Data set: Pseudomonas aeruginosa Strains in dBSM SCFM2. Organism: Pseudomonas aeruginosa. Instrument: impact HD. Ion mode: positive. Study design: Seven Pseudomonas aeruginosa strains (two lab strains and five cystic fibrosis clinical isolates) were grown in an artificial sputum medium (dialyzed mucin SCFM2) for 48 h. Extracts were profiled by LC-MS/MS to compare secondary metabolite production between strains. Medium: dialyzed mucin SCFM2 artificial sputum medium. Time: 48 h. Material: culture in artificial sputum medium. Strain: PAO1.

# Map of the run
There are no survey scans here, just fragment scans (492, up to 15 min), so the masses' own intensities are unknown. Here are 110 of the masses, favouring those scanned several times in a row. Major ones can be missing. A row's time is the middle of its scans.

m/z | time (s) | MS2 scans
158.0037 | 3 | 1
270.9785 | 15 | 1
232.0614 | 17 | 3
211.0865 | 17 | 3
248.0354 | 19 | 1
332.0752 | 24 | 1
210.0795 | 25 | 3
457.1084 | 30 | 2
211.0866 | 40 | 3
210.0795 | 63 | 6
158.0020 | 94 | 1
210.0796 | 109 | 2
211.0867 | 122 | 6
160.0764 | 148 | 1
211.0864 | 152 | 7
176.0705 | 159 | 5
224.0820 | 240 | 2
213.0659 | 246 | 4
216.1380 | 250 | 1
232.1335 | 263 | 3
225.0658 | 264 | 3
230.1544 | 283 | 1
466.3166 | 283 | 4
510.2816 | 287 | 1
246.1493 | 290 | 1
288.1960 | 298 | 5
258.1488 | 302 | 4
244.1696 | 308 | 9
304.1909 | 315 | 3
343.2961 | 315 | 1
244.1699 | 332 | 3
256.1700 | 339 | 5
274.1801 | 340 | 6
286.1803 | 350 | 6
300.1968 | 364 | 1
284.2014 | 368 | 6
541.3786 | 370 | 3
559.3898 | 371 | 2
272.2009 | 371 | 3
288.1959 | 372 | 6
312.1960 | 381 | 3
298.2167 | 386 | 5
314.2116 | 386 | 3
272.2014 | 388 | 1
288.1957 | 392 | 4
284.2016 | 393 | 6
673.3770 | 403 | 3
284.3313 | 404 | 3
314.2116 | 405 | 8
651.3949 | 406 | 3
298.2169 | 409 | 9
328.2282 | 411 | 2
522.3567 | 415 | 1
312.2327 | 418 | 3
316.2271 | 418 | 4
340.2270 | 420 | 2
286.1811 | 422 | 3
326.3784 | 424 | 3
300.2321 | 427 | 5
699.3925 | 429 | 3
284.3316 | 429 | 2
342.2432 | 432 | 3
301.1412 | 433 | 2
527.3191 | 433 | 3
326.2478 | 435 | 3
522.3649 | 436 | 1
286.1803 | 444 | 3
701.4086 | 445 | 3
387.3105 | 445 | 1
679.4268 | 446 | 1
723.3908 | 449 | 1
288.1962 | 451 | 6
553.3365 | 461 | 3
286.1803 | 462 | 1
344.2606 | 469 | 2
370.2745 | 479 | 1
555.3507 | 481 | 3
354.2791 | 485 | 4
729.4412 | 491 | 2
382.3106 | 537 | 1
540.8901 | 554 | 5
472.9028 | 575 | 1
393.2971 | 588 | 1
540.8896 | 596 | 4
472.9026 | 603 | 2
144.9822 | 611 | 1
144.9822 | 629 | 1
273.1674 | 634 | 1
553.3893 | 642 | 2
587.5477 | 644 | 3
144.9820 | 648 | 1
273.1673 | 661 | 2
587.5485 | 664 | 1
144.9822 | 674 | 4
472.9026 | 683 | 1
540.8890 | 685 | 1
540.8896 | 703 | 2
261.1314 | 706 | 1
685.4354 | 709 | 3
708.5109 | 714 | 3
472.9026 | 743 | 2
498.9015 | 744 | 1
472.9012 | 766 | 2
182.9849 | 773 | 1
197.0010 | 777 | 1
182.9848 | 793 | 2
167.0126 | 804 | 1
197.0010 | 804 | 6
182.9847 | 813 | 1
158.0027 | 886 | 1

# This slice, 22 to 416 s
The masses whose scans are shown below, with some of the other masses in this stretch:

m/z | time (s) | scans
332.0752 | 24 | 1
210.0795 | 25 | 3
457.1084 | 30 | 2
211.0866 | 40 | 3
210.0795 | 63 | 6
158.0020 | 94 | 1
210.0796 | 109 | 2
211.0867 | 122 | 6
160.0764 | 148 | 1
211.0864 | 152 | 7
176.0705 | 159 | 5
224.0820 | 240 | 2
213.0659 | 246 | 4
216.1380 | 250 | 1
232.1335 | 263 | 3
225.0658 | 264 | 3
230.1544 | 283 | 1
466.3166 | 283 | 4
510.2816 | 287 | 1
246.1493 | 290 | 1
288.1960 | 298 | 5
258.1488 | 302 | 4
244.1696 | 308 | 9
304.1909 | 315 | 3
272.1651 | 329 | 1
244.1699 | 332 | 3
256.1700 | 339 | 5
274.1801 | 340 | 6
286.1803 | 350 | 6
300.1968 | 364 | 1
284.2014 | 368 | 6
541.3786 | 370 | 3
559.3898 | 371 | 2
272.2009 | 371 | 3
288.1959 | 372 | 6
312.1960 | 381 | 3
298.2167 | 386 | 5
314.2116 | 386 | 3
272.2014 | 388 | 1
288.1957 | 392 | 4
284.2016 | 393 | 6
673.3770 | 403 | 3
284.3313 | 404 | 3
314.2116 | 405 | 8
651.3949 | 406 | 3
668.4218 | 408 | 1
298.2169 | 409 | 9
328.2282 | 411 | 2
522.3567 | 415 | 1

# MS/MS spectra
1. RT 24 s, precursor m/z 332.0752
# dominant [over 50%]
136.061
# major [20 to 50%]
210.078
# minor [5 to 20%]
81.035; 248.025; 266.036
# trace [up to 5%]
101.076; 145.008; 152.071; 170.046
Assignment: Tentatively Deoxyadenosine monophosphate, Nc1ncnc2c1ncn2C1CC(O)C(COP(=O)(O)O)O1 or a related isomer (C10H14N5O6P, [M+H]+).
Peak formulas, by exact mass:
  136.061 = C5H6N5+
Chance of each structure for C10H14N5O6P [M+H]+:
  Deoxyadenosine monophosphate, Nc1ncnc2c1ncn2C1CC(O)C(COP(=O)(O)O)O1: 0.33
  Nc1ncnc2c1ncn2C1CC(OP(=O)(O)O)C(CO)O1: 0.05
  Nc1ncc2ncn(C3CC(O)C(COP(=O)(O)O)O3)c2n1: 0.04
  Nc1ncnc2c1ncn2C1OC(COP(=O)(O)O)CC1O: 0.03
  oxetanocin A 4-(dihydrogen phosphate), Nc1ncnc2c1ncn2C1OC(COP(=O)(O)O)C1CO: 0.03
  none of these: 0.52

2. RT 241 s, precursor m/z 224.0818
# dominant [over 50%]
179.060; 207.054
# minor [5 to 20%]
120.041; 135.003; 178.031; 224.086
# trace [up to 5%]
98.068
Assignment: [M+H]+ of C13H9N3O, probably phenazine-1-carboxamide, NC(=O)c1cccc2nc3ccccc3nc12. Likely class: Diazanaphthalenes.
Peak formulas, by exact mass:
  179.060 = C12H7N2+ loss of CH3NO
  207.054 = C13H7N2O+ loss of NH3
Chance of each structure for C13H9N3O [M+H]+:
  phenazine-1-carboxamide, NC(=O)c1cccc2nc3ccccc3nc12: 0.89
  none of these: 0.11

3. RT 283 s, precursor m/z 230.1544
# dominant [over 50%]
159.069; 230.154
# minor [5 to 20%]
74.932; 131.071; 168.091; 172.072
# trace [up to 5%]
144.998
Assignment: C15H20NO+; most likely C15H19NO as [M+H]+. No structure assigned.
Peak formulas, by exact mass:
  159.069 = C10H9NO+•
  230.154 = C15H20NO+ (precursor)
Chance of each structure for C15H19NO [M+H]+:
  2-hexyl-1H-quinolin-4-one, CCCCCCc1cc(=O)c2ccccc2[nH]1 (in silico): 0.14
  CC(C)CCCc1cc(=O)c2ccccc2[nH]1 (in silico): 0.03
  none of these: 0.83

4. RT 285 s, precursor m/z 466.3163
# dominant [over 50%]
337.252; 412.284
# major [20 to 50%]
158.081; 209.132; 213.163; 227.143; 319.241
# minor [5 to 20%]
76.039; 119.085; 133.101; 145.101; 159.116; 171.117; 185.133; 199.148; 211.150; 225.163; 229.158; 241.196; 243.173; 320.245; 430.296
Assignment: Putatively glycocholic acid (C26H43NO6, [M+H]+): CC(CCC(=O)NCC(=O)O)C1CCC2C3C(O)CC4CC(O)CCC4(C)C3CC(O)C12C. Belongs to Lipids and lipid-like molecules / Steroids and steroid derivatives.
Peak formulas, by exact mass:
  76.039 = C2H6NO2+
  119.085 = C9H11+
  133.101 = C10H13+
  145.101 = C11H13+
  158.081 = C7H12NO3+ (piece *C(C)CCC(=O)NCC(=O)O)
  159.116 = C12H15+
  171.117 = C13H15+
  185.133 = C14H17+
  199.148 = C15H19+
  209.132 = C16H17+
  213.163 = C16H21+
  225.163 = C17H21+
  227.143 = C16H19O+
  243.173 = C17H23O+
  319.241 = C24H31+
  337.252 = C24H33O+
  412.284 = C26H38NO3+ loss of 3 H2O

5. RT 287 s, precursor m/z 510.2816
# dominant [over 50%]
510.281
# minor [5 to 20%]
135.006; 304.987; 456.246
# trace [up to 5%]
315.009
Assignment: Elutes with scan 4, and the two masses fit one molecule, C26H43NO6, as [M+H]+ there and [M+2Na-H]+ here. Going by this scan only: Tentative composition C28H41NNaO6+. Another ion of the same compound would help confirm this.

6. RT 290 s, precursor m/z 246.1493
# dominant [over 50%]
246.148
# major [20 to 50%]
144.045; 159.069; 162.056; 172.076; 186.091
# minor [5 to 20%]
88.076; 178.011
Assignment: C15H20NO2+; most likely C15H19NO2 as [M+H]+. No structure assigned. Likely class: Quinolines and derivatives.
Peak formulas, by exact mass:
  88.076 = C4H10NO+
  144.045 = C9H6NO+
  172.076 = C11H10NO+ loss of C4H10O
  186.091 = C12H12NO+ loss of C3H8O
  246.148 = C15H20NO2+ (precursor)
Chance of each structure for C15H19NO2 [M+H]+:
  2-hexyl-1-hydroxyquinolin-4-one, CCCCCCc1cc(=O)c2ccccc2n1O: 0.15
  none of these: 0.85

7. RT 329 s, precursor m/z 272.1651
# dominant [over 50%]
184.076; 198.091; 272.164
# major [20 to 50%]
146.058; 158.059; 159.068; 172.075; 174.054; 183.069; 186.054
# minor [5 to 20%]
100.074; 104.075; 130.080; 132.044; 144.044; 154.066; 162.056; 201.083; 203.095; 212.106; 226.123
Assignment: Precursor loses C2H6O to 226.123. By mass alone: 154.066 C11H8N+.

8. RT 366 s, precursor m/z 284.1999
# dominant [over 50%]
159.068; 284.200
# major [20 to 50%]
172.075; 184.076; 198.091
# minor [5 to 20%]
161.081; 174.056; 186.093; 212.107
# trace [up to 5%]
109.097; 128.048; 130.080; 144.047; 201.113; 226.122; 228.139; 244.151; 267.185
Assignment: Ranked ion formulas (unconfirmed): C19H26NO+, score 0.62. Top candidate: [M+H]+ of C19H25NO. If C19H26NO+: peaks explained: 212.107 C14H14NO+, 198.091 C13H12NO+, 184.076 C12H10NO+, 172.075 C11H10NO+, 128.048 C9H6N+.

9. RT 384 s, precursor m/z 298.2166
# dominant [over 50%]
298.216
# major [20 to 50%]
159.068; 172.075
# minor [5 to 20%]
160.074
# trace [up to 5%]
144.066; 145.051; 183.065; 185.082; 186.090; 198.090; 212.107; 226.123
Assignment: Tentatively CCCCCCCCC=CCc1cc(=O)c2ccccc2[nH]1 or a related isomer (C20H27NO, [M+H]+). Likely class: Quinolines and derivatives.
Peak formulas, by exact mass:
  159.068 = C10H9NO+•
  172.075 = C11H10NO+
  198.090 = C13H12NO+
  212.107 = C14H14NO+ loss of C6H14
  298.216 = C20H28NO+ (precursor)

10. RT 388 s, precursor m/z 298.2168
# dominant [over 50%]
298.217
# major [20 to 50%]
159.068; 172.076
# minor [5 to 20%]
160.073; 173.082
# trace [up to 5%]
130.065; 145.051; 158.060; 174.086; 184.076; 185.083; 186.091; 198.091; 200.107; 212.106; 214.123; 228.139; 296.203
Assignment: Tentatively CCCCCCCCC=CCc1cc(=O)c2ccccc2[nH]1 or a related isomer (C20H27NO, [M+H]+).
Peak formulas, by exact mass:
  158.060 = C10H8NO+
  159.068 = C10H9NO+•
  172.076 = C11H10NO+
  184.076 = C12H10NO+
  186.091 = C12H12NO+
  198.091 = C13H12NO+
  298.217 = C20H28NO+ (precursor)

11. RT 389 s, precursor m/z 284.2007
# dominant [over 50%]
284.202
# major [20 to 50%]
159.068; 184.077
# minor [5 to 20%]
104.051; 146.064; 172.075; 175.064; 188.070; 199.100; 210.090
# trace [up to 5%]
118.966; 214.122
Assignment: Likely calcium adduct ion: CaC13H30N3O+. A better scan would help confirm this.

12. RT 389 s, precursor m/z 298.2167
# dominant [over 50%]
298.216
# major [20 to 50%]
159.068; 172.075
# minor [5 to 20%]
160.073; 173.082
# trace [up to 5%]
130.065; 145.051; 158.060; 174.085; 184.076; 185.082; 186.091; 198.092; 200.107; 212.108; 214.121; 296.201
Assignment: Tentatively CCCCCCCCC=CCc1cc(=O)c2ccccc2[nH]1 or a related isomer (C20H27NO, [M+H]+). Likely class: Quinolines and derivatives.
Peak formulas, by exact mass:
  158.060 = C10H8NO+
  159.068 = C10H9NO+•
  172.075 = C11H10NO+
  184.076 = C12H10NO+
  186.091 = C12H12NO+
  198.092 = C13H12NO+
  298.216 = C20H28NO+ (precursor)

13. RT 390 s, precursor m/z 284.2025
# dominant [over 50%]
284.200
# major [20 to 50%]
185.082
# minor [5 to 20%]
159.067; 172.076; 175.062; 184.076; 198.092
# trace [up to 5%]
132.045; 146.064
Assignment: Likely calcium adduct ion: CaC13H30N3O+. A better scan would help confirm this.

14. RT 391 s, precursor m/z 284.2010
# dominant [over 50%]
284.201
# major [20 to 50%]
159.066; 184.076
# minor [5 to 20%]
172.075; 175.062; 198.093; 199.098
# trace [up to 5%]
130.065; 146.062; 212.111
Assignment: Likely calcium adduct ion: CaC13H30N3O+. A better scan would help confirm this.

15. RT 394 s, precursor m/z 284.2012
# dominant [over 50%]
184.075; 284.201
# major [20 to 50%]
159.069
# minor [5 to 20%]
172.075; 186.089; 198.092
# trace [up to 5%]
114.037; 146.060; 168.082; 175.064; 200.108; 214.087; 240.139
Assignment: Likely calcium adduct ion: CaC13H30N3O+. A better scan would help confirm this.

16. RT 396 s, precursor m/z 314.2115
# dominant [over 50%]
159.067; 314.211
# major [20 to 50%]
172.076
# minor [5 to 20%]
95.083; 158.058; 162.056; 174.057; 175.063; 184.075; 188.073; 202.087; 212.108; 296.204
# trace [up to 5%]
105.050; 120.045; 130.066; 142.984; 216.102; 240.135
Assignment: C20H28NO2+; most likely C20H27NO2 as [M+H]+. No structure assigned. Likely class: Quinolines and derivatives. A better scan would help confirm this.
Peak formulas, by exact mass:
  120.045 = C7H6NO+
  159.067 = C10H9NO+•
  172.076 = C11H10NO+
  175.063 = C10H9NO2+•
  184.075 = C12H10NO+
  202.087 = C12H12NO2+
  216.102 = C13H14NO2+ loss of C7H14
  314.211 = C20H28NO2+ (precursor)
Chance of each structure for C20H27NO2 [M+H]+:
  CCCCCCCCCC=Cc1cc(=O)c2ccccc2n1O (in silico): 0.15
  none of these: 0.85

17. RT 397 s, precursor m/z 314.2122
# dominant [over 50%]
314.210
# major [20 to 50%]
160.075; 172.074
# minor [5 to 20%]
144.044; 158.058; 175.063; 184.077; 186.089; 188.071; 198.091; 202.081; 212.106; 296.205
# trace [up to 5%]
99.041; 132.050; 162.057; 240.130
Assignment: Tentative composition C20H28NO2+.

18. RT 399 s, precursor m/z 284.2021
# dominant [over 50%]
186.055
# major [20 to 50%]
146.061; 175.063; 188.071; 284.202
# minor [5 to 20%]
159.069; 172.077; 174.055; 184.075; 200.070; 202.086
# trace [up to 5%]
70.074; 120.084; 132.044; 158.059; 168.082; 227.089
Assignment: Likely calcium adduct ion: CaC13H30N3O+.

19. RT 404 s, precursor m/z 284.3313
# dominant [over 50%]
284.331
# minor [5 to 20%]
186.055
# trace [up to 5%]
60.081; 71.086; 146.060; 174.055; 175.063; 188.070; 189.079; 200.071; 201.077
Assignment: Tentative composition C19H42N+.

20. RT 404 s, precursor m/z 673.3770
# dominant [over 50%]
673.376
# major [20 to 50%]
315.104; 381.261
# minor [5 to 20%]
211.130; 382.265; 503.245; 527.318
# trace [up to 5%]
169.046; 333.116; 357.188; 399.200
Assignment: Tentatively Rha-Rha-C10-C10, CCCCCCCC(CC(=O)O)OC(=O)CC(CCCCCCC)OC1OC(C)C(O)C(O)C1OC1OC(C)C(O)C(O)C1O or a related isomer (C32H58O13, [M+Na]+).
Peak formulas, by exact mass:
  169.046 = C6H10NaO4+
  211.130 = C10H20NaO3+
  315.104 = C12H20NaO8+
  357.188 = C16H30NaO7+
  381.261 = C20H38NaO5+
  503.245 = C22H40NaO11+
  527.318 = C26H48NaO9+
  673.376 = C32H58NaO13+ (precursor)

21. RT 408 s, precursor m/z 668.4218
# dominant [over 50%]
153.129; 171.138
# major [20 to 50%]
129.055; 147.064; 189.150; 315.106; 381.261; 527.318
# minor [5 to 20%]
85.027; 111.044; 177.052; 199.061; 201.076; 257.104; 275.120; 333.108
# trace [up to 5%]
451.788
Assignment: Tentative composition C32H62NO13+. Another ion of the same compound would help confirm this.

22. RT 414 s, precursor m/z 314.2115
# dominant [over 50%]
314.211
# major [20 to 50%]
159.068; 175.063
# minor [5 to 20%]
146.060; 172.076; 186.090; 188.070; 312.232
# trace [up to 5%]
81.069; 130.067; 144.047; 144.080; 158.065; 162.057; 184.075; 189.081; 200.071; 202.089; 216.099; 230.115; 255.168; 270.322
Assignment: C20H28NO2+; most likely C20H27NO2 as [M+H]+. No structure assigned. Likely class: Quinolines and derivatives.
Peak formulas, by exact mass:
  146.060 = C9H8NO+
  159.068 = C10H9NO+•
  172.076 = C11H10NO+
  175.063 = C10H9NO2+•
  184.075 = C12H10NO+
  186.090 = C12H12NO+
  188.070 = C11H10NO2+
  200.071 = C12H10NO2+
  314.211 = C20H28NO2+ (precursor)
Chance of each structure for C20H27NO2 [M+H]+:
  1-hydroxy-2-[(Z)-undec-4-enyl]quinolin-4-one, CCCCCCC=CCCCc1cc(=O)c2ccccc2n1O: 0.27
  1-methoxy-3-methyl-2-[(E)-non-2-enyl]quinolin-4-one, CCCCCCC=CCc1c(C)c(=O)c2ccccc2n1OC: 0.04
  none of these: 0.69

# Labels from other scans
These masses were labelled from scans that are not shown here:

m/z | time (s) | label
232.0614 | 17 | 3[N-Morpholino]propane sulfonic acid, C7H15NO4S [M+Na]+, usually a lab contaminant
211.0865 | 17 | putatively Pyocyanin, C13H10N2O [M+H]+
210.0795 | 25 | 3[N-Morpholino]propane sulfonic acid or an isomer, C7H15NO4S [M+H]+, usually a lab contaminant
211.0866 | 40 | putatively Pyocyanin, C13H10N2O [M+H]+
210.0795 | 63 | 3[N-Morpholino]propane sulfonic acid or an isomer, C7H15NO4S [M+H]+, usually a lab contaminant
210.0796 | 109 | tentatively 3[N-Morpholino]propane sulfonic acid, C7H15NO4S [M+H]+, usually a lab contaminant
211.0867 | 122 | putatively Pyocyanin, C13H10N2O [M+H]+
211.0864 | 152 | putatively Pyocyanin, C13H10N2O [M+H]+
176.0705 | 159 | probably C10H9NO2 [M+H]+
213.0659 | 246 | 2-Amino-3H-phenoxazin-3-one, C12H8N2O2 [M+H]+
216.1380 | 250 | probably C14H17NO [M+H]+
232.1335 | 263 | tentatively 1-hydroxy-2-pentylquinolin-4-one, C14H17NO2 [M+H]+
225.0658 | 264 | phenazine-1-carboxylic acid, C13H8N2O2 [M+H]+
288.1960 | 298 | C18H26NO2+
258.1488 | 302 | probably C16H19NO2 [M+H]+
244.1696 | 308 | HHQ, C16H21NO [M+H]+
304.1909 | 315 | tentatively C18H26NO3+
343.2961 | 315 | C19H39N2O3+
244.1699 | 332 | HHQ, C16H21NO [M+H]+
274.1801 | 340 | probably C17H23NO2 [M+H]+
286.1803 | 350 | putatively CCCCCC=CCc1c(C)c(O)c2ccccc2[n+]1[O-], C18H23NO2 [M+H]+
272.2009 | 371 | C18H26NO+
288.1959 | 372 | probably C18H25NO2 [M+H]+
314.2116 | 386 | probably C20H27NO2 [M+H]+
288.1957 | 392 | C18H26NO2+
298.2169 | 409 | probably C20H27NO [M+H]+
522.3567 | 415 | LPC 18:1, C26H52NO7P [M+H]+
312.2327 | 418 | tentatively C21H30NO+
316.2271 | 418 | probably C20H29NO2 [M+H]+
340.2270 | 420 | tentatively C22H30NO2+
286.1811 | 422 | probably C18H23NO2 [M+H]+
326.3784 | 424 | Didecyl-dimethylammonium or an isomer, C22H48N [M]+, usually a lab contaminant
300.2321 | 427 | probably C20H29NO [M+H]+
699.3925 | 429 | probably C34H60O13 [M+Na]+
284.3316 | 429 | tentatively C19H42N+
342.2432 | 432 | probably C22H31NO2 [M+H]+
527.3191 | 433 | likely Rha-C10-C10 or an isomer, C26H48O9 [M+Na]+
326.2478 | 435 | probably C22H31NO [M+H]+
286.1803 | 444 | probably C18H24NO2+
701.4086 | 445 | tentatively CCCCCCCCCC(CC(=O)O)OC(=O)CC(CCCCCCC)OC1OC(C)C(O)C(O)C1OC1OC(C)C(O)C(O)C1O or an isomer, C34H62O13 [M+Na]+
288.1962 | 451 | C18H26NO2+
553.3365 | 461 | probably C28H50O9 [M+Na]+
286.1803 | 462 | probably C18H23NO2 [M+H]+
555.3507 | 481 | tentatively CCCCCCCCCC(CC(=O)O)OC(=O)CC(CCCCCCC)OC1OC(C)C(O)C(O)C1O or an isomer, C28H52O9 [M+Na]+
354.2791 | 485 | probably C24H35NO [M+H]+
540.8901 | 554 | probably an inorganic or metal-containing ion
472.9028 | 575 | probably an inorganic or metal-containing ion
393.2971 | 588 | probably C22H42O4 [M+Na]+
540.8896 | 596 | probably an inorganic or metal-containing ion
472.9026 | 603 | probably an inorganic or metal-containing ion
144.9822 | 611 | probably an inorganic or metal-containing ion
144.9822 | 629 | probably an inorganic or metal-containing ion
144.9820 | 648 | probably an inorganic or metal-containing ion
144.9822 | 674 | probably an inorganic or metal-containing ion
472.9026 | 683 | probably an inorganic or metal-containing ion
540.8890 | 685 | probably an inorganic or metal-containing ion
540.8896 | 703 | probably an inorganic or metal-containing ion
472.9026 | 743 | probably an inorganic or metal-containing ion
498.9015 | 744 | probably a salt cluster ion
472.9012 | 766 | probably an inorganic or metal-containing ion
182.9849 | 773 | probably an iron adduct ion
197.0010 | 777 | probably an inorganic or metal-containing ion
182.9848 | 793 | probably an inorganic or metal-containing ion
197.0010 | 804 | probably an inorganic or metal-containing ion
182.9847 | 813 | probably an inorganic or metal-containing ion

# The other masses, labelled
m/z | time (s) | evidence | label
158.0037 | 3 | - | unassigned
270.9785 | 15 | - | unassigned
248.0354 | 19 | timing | probably [M+K]+ of the molecule that gives 232.0614 (3[N-Morpholino]propane sulfonic acid), usually a lab contaminant
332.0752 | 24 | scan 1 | tentatively Deoxyadenosine monophosphate or an isomer, C10H14N5O6P [M+H]+
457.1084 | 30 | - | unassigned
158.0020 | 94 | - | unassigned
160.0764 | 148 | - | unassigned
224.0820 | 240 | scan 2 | likely phenazine-1-carboxamide, C13H9N3O [M+H]+
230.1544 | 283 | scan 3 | probably C15H19NO [M+H]+
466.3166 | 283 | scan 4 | putatively glycocholic acid, C26H43NO6 [M+H]+
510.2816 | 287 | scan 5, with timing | tentatively C28H41NNaO6+, though it may just be [M+2Na-H]+ of the molecule that gives 466.3166 (putatively glycocholic acid)
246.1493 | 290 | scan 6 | probably C15H19NO2 [M+H]+
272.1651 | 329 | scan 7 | unassigned
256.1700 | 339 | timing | probably [M+H-H2O]+ of the molecule that gives 274.1801 (C17H23NO2)
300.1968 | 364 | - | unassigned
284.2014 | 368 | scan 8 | unassigned
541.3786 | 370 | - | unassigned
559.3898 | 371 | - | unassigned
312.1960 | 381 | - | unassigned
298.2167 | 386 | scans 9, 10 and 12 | tentatively CCCCCCCCC=CCc1cc(=O)c2ccccc2[nH]1 or an isomer, C20H27NO [M+H]+
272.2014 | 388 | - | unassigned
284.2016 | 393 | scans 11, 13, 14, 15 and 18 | probably a calcium adduct ion
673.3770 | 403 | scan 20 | tentatively Rha-Rha-C10-C10 or an isomer, C32H58O13 [M+Na]+
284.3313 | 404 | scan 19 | tentatively C19H42N+
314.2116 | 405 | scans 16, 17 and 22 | probably C20H27NO2 [M+H]+
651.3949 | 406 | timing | probably [M+H]+ of the molecule that gives 673.3770 (tentatively Rha-Rha-C10-C10 or an isomer)
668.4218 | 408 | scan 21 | tentatively C32H62NO13+
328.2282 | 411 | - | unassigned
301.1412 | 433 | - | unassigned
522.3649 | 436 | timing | probably [M+NH4]+ of the molecule that gives 527.3191 (likely Rha-C10-C10 or an isomer)
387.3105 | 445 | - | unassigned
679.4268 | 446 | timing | probably [M+H]+ of the molecule that gives 701.4086 (C34H62O13)
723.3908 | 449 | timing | probably [M+2Na-H]+ of the molecule that gives 701.4086 (C34H62O13)
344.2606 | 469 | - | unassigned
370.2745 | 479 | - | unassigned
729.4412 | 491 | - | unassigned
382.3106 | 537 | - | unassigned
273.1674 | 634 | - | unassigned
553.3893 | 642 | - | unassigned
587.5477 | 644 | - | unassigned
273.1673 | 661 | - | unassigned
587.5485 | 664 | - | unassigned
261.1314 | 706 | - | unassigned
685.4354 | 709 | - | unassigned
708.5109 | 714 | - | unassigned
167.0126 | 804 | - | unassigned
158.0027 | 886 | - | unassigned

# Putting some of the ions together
- At 17 s, 2 masses probably come from one molecule, 3[N-Morpholino]propane sulfonic acid (C7H15NO4S), usually a lab contaminant: 232.0614 [M+Na]+ and 248.0354 [M+K]+.
- At 340 s, 2 masses probably come from one molecule, C17H23NO2: 274.1801 [M+H]+ and 256.1700 [M+H-H2O]+.
- At 403 s, 2 masses probably come from one molecule, tentatively Rha-Rha-C10-C10 or an isomer (C32H58O13): 673.3770 [M+Na]+ and 651.3949 [M+H]+.
- At 433 s, 2 masses probably come from one molecule, likely Rha-C10-C10 or an isomer (C26H48O9): 527.3191 [M+Na]+ and 522.3649 [M+NH4]+.
- At 445 s, 3 masses probably come from one molecule, tentatively CCCCCCCCCC(CC(=O)O)OC(=O)CC(CCCCCCC)OC1OC(C)C(O)C(O)C1OC1OC(C)C(O)C(O)C1O or an isomer (C34H62O13): 701.4086 [M+Na]+, 679.4268 [M+H]+ and 723.3908 [M+2Na-H]+.